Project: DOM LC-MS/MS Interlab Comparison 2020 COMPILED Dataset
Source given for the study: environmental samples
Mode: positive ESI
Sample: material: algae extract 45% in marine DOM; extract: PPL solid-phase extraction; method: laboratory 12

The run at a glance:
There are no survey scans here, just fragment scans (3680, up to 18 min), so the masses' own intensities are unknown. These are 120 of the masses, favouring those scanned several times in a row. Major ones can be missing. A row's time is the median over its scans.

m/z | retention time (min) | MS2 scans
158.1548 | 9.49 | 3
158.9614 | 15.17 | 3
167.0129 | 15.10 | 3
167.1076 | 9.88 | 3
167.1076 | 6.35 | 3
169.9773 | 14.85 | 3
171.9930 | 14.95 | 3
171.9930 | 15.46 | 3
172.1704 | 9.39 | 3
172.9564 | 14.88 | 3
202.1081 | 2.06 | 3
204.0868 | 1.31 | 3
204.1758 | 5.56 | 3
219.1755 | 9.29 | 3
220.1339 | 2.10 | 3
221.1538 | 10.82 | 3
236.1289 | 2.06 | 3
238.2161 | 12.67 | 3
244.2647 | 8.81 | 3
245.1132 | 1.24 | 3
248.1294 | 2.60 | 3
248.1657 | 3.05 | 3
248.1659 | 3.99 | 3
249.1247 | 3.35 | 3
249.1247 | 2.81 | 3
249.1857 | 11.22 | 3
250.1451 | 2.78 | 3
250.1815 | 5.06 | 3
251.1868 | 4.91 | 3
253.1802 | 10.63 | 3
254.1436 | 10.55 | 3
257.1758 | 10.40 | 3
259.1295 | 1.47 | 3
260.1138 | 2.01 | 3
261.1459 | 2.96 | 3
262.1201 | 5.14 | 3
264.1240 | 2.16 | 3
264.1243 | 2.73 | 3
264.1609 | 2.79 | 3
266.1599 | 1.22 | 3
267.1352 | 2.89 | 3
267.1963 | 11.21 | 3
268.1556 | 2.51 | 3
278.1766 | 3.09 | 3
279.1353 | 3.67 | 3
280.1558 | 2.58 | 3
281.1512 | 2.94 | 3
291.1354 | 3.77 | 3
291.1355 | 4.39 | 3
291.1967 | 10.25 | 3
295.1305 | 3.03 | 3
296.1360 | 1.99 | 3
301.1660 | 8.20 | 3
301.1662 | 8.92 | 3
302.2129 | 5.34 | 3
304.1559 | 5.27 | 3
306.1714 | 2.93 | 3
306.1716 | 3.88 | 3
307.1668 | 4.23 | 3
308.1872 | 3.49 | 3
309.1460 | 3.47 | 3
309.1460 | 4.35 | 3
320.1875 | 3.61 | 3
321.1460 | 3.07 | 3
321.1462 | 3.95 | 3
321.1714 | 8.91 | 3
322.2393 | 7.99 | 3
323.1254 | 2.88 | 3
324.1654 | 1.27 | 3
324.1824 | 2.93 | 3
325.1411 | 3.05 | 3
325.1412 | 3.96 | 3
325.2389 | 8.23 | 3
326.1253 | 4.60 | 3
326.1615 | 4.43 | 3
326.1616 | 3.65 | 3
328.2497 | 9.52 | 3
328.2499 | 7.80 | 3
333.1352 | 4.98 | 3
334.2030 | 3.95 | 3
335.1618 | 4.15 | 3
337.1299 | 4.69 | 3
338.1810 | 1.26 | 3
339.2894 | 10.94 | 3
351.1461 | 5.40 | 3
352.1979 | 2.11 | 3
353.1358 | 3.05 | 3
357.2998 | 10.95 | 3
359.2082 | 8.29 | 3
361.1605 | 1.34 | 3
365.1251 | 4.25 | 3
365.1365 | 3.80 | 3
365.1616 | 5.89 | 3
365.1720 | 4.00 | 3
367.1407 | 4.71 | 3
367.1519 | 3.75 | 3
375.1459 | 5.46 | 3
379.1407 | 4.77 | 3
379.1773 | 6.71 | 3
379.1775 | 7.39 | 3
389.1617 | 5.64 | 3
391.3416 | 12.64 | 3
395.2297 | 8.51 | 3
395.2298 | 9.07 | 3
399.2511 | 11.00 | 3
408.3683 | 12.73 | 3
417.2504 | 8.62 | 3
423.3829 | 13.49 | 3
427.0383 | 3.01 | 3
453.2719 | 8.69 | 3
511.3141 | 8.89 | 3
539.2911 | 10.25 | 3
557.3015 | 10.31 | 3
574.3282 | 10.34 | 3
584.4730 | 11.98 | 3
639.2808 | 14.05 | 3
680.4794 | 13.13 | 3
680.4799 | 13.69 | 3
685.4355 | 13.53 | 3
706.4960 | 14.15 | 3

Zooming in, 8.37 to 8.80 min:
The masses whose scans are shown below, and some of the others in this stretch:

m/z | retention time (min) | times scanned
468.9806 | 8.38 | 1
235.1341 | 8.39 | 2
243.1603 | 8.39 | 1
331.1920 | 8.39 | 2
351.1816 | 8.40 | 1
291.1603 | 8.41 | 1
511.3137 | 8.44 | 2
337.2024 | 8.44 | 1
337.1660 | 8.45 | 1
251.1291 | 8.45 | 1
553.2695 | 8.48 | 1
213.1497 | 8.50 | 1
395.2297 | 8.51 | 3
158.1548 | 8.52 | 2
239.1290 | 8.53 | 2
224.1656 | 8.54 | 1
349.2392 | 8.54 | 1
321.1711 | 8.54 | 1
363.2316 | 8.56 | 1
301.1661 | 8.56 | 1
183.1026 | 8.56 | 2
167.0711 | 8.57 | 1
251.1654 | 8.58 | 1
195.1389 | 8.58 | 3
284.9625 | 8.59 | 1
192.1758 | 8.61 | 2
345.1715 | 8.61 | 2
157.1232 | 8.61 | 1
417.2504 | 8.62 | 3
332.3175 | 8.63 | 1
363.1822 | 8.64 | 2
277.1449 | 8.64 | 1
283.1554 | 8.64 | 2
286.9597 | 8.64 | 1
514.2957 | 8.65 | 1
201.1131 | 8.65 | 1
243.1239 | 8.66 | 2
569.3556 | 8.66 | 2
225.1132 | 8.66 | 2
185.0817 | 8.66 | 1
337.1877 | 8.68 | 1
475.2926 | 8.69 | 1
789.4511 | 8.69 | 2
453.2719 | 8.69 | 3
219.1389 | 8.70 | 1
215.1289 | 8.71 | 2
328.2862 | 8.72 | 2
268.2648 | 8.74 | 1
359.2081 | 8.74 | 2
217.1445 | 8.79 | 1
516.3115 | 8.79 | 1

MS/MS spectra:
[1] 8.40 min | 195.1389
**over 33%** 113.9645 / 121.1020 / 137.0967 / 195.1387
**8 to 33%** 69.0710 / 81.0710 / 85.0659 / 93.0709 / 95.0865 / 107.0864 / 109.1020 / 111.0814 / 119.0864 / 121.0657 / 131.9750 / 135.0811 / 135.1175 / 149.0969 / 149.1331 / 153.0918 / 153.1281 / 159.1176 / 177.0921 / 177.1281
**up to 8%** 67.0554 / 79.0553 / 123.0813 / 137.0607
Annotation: Composition C12H19O2+; not identified further. Estimated probability 1.00.

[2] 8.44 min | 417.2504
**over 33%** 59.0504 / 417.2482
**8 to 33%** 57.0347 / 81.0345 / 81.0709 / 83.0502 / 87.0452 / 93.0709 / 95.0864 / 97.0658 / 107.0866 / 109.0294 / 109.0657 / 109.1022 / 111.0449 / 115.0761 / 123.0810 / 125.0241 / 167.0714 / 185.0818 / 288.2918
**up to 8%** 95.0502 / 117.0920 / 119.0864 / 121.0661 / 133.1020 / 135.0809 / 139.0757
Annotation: Ion formula probably C21H37O8+. Estimated probability 0.61.

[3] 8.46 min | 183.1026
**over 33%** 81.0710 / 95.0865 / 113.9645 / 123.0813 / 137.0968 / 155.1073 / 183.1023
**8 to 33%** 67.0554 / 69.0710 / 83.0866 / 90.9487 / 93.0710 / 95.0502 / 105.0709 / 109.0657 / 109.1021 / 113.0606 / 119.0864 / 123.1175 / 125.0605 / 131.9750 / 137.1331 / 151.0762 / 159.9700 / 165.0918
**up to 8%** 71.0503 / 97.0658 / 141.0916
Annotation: Fragments: 155.1073 C9H15O2+, 137.0968 C9H13O+, 95.0865 C7H11+. Composition C10H15O3+; not identified further. Estimated probability 1.00.

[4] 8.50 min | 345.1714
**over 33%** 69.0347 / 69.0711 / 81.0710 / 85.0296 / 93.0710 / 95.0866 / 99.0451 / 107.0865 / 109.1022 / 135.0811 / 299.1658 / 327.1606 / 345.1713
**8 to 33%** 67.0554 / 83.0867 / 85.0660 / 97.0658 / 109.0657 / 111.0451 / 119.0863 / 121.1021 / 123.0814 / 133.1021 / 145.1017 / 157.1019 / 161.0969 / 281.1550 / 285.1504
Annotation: Composition C20H25O5+; not identified further. Estimated probability 0.99.

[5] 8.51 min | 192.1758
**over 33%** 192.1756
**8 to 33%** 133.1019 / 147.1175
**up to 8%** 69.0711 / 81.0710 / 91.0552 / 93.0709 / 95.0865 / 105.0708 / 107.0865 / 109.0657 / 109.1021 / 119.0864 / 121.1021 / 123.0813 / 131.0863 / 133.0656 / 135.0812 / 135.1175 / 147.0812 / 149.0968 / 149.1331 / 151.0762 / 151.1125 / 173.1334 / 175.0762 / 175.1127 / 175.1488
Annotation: Fragment formulas: 147.1175 C11H15+, 119.0864 C9H11+, 107.0865 C8H11+, 105.0708 C8H9+, 95.0865 C7H11+, 93.0709 C7H9+. Composition C13H22N+; not identified further. Estimated probability 0.99.

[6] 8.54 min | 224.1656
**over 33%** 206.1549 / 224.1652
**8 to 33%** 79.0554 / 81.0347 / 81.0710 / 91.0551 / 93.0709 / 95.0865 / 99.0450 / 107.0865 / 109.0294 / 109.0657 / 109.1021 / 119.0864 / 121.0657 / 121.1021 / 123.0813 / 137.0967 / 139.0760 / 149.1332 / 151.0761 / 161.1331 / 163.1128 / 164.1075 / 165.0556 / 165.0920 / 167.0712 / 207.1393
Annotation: Fragment formulas: 206.1549 C13H20NO+, 93.0709 C7H9+. Composition C13H22NO2+; not identified further. Estimated probability 1.00.

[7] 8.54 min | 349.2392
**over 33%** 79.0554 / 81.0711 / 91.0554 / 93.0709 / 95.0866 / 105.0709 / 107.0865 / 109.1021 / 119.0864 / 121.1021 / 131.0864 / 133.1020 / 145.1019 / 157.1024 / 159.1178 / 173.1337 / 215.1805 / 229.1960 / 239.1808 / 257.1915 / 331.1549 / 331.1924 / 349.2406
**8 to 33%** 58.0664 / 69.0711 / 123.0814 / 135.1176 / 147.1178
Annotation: Composition C21H33O4+; not identified further. Estimated probability 1.00.

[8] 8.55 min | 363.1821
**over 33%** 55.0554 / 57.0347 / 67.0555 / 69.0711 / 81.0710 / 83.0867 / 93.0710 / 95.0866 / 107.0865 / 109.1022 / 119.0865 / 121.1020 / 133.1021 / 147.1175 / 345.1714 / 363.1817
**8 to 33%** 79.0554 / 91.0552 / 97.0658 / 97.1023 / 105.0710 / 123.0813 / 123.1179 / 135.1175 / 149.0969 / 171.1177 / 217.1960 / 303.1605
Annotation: Likely formula C20H26O6 ([M+H]+, ion C20H27O6+). Estimated probability 0.89.

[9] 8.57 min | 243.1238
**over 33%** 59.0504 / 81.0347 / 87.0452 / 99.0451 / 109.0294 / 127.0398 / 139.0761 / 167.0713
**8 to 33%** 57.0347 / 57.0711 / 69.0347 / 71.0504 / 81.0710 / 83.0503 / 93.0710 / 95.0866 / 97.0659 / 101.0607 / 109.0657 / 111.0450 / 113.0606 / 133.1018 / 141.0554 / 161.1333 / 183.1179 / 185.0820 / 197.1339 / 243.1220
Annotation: Composition C12H19O5+; not identified further. Estimated probability 1.00.
Chance of each structure for C12H18O5 [M+H]+:
- CC1(C)OC2CC3OC(C)(C)OC3C(=O)C2O1, p=0.10
- other, p=0.90

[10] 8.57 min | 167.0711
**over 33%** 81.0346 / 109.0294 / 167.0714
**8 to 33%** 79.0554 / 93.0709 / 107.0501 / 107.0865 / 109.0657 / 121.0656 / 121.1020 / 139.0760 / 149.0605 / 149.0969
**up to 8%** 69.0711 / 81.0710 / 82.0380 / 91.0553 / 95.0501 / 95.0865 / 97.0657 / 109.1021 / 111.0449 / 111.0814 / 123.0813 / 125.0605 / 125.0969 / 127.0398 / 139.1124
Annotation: Composition C9H11O3+; not identified further. Estimated probability 1.00.

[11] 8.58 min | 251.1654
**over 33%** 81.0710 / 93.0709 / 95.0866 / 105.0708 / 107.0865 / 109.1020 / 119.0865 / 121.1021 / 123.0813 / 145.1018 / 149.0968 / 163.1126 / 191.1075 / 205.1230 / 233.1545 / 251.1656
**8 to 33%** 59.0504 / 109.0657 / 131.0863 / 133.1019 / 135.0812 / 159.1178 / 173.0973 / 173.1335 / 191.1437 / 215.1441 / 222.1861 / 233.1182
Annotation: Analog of 1,7,7-Trimethyl-1,2,3,3a,5a,6,7,8-Octahydrocyclopenta[c]pentalene-4-Carboxylic Acid (CC1CCC2C(C(=O)O)=CC3CC(C)(C)CC132); mass difference +15.9949, +O. (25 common, 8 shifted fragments) Ion C15H23O3+, neutral C15H22O3. The link is tentative.

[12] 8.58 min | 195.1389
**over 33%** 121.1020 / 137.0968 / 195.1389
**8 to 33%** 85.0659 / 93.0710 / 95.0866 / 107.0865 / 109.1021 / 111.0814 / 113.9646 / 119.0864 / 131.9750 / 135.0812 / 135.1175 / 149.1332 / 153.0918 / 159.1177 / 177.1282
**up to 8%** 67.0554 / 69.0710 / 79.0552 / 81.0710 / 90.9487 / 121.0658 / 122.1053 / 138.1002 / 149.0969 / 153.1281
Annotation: Composition C12H19O2+; not identified further. Estimated probability 1.00.

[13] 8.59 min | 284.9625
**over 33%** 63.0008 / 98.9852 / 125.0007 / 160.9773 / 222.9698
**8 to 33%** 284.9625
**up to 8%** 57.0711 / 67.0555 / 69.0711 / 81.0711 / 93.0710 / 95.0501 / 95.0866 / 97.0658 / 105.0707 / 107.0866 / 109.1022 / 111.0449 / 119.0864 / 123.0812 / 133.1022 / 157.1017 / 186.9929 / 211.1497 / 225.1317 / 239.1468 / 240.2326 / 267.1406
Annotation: Likely formula C6H12Cl3O4P ([M+H]+, ion C6H13Cl3O4P+). Estimated probability 0.96.
Chance of each structure for C6H12Cl3O4P [M+H]+:
- Tris(2-chloroethyl) phosphate, O=P(OCCCl)(OCCCl)OCCCl, p=0.35
- other, p=0.65

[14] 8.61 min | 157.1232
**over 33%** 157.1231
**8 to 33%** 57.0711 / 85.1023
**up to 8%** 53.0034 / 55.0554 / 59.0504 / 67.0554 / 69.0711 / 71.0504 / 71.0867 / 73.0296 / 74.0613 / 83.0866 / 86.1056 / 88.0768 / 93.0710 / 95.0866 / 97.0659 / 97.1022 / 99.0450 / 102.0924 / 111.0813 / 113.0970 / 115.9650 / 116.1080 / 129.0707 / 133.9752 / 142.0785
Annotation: Composition C9H17O2+; not identified further. Estimated probability 1.00.

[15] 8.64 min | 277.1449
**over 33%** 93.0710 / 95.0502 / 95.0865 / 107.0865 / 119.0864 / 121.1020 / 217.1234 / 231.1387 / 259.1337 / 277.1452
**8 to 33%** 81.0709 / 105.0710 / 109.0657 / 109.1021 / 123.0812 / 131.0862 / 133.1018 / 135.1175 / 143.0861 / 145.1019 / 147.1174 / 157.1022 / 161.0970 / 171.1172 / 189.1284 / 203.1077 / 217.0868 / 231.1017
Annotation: Assigned product ions: 259.1337 C16H19O3+, 231.1387 C15H19O2+, 217.1234 C14H17O2+, 107.0865 C8H11+, 95.0865 C7H11+, 93.0710 C7H9+. Composition C16H21O4+; not identified further. Estimated probability 0.96.

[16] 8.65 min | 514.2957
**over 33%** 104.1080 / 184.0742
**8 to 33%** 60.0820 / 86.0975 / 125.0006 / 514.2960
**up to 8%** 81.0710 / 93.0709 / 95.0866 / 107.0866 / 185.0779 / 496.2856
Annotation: Fragment formulas: 184.0742 C5H15NO4P+, 125.0006 C2H6O4P+, 104.1080 C5H14NO+, 86.0975 C5H12N+. [M+H]+ of LPC 18:5, C26H44NO7P (rule-based lipid annotation).

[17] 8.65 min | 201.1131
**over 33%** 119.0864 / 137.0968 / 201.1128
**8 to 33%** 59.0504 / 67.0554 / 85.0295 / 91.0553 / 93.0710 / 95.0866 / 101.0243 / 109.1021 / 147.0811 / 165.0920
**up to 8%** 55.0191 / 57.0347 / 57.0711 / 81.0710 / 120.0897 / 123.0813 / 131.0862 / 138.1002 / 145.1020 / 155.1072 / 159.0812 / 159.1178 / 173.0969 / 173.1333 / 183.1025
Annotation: Level 3: related to the [M+H]+ ion of Azelaic acid, O=C(O)CCCCCCCC(=O)O, with +C (+12.0000 Da). 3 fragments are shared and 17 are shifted. Ion C10H17O4+, neutral C10H16O4. The formula is firmer than the structure.

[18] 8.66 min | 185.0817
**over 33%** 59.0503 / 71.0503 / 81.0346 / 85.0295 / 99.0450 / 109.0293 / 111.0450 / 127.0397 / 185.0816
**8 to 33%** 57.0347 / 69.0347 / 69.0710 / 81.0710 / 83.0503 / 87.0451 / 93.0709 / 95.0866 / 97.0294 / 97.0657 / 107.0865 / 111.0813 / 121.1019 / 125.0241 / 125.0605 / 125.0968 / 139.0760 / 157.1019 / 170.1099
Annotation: Composition C9H13O4+; not identified further. Estimated probability 1.00.

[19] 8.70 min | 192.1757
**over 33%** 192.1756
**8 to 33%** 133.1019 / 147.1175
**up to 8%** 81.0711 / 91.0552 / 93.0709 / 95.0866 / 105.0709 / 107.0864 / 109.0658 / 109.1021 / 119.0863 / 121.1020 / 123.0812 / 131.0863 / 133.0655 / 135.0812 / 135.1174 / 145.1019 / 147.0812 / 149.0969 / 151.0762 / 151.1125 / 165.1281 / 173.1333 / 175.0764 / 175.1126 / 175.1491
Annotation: Peaks explained: 147.1175 C11H15+, 119.0863 C9H11+, 107.0864 C8H11+, 105.0709 C8H9+. Composition C13H22N+; not identified further. Estimated probability 0.99.

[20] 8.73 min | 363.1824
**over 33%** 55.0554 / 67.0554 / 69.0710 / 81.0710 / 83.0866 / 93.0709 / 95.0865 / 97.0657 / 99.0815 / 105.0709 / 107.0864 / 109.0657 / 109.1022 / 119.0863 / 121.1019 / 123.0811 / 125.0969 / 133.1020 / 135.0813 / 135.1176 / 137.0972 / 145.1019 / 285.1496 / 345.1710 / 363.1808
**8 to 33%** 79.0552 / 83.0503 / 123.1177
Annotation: Fragment formulas: 109.1022 C8H13+, 107.0864 C8H11+, 95.0865 C7H11+, 93.0709 C7H9+, 81.0710 C6H9+, 69.0710 C5H9+. Likely formula C20H26O6 ([M+H]+, ion C20H27O6+). Estimated probability 0.90.

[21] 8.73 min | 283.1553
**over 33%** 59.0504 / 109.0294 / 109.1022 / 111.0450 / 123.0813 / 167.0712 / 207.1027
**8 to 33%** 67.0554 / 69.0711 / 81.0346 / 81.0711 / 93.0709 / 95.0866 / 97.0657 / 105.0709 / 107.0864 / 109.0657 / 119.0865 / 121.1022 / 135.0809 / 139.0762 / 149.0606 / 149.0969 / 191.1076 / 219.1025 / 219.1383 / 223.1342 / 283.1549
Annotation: Composition C15H23O5+; not identified further. Estimated probability 1.00.

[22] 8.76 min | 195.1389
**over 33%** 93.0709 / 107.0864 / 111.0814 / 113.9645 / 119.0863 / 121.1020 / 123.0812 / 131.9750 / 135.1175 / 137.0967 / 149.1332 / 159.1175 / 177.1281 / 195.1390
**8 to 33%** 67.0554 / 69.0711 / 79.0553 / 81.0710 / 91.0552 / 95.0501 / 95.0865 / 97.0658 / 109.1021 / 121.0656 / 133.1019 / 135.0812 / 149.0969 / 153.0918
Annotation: Composition C12H19O2+; not identified further. Estimated probability 1.00.

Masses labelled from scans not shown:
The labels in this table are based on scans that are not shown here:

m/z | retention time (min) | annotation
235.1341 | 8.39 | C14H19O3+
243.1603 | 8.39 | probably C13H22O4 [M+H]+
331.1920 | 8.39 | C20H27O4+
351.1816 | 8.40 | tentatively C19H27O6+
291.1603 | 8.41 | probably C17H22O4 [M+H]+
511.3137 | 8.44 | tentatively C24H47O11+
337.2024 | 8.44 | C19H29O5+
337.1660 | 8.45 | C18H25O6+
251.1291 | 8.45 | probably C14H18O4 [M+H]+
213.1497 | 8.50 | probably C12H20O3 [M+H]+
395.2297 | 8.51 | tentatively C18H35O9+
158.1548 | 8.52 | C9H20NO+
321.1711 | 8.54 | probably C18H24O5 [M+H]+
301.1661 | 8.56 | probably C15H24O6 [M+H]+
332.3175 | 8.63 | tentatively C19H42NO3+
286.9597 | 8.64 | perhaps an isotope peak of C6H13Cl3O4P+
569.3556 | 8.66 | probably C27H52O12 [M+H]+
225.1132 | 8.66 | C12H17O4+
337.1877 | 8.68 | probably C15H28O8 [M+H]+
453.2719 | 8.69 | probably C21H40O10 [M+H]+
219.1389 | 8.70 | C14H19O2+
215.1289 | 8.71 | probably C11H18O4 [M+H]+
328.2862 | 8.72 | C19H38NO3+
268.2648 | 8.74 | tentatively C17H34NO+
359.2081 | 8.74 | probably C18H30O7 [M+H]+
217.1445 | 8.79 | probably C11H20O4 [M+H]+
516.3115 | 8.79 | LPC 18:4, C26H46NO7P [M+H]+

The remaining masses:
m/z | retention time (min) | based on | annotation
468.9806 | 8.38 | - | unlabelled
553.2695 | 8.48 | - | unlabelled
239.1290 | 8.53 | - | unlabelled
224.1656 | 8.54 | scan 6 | C13H22NO2+
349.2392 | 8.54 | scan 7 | C21H33O4+
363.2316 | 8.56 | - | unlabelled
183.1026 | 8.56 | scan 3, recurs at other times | C10H15O3+ (perhaps background, or a peak's tail)
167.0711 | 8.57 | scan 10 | C9H11O3+
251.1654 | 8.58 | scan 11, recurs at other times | C15H23O3+ (perhaps background, or a peak's tail)
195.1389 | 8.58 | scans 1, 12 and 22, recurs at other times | C12H19O2+ (perhaps background, or a peak's tail)
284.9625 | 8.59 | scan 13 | probably C6H12Cl3O4P [M+H]+
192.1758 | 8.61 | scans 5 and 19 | C13H22N+
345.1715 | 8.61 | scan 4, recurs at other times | C20H25O5+ (perhaps background, or a peak's tail)
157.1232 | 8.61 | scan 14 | C9H17O2+
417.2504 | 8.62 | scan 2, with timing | probably [M+H-2H2O]+ of the molecule that gives 453.2719 (C21H40O10)
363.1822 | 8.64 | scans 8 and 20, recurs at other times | probably C20H26O6 [M+H]+ (perhaps background, or a peak's tail)
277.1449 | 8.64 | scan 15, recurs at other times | C16H21O4+ (perhaps background, or a peak's tail)
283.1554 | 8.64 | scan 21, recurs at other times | C15H23O5+ (perhaps background, or a peak's tail)
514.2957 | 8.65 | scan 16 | LPC 18:5, C26H44NO7P [M+H]+
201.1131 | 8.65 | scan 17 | probably C10H16O4 [M+H]+
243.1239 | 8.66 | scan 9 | C12H19O5+
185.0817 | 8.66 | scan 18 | C9H13O4+
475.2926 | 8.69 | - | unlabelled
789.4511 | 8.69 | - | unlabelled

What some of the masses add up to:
- At 8.69 min, 2 masses probably come from one molecule, C21H40O10: 453.2719 [M+H]+ and 417.2504 [M+H-2H2O]+.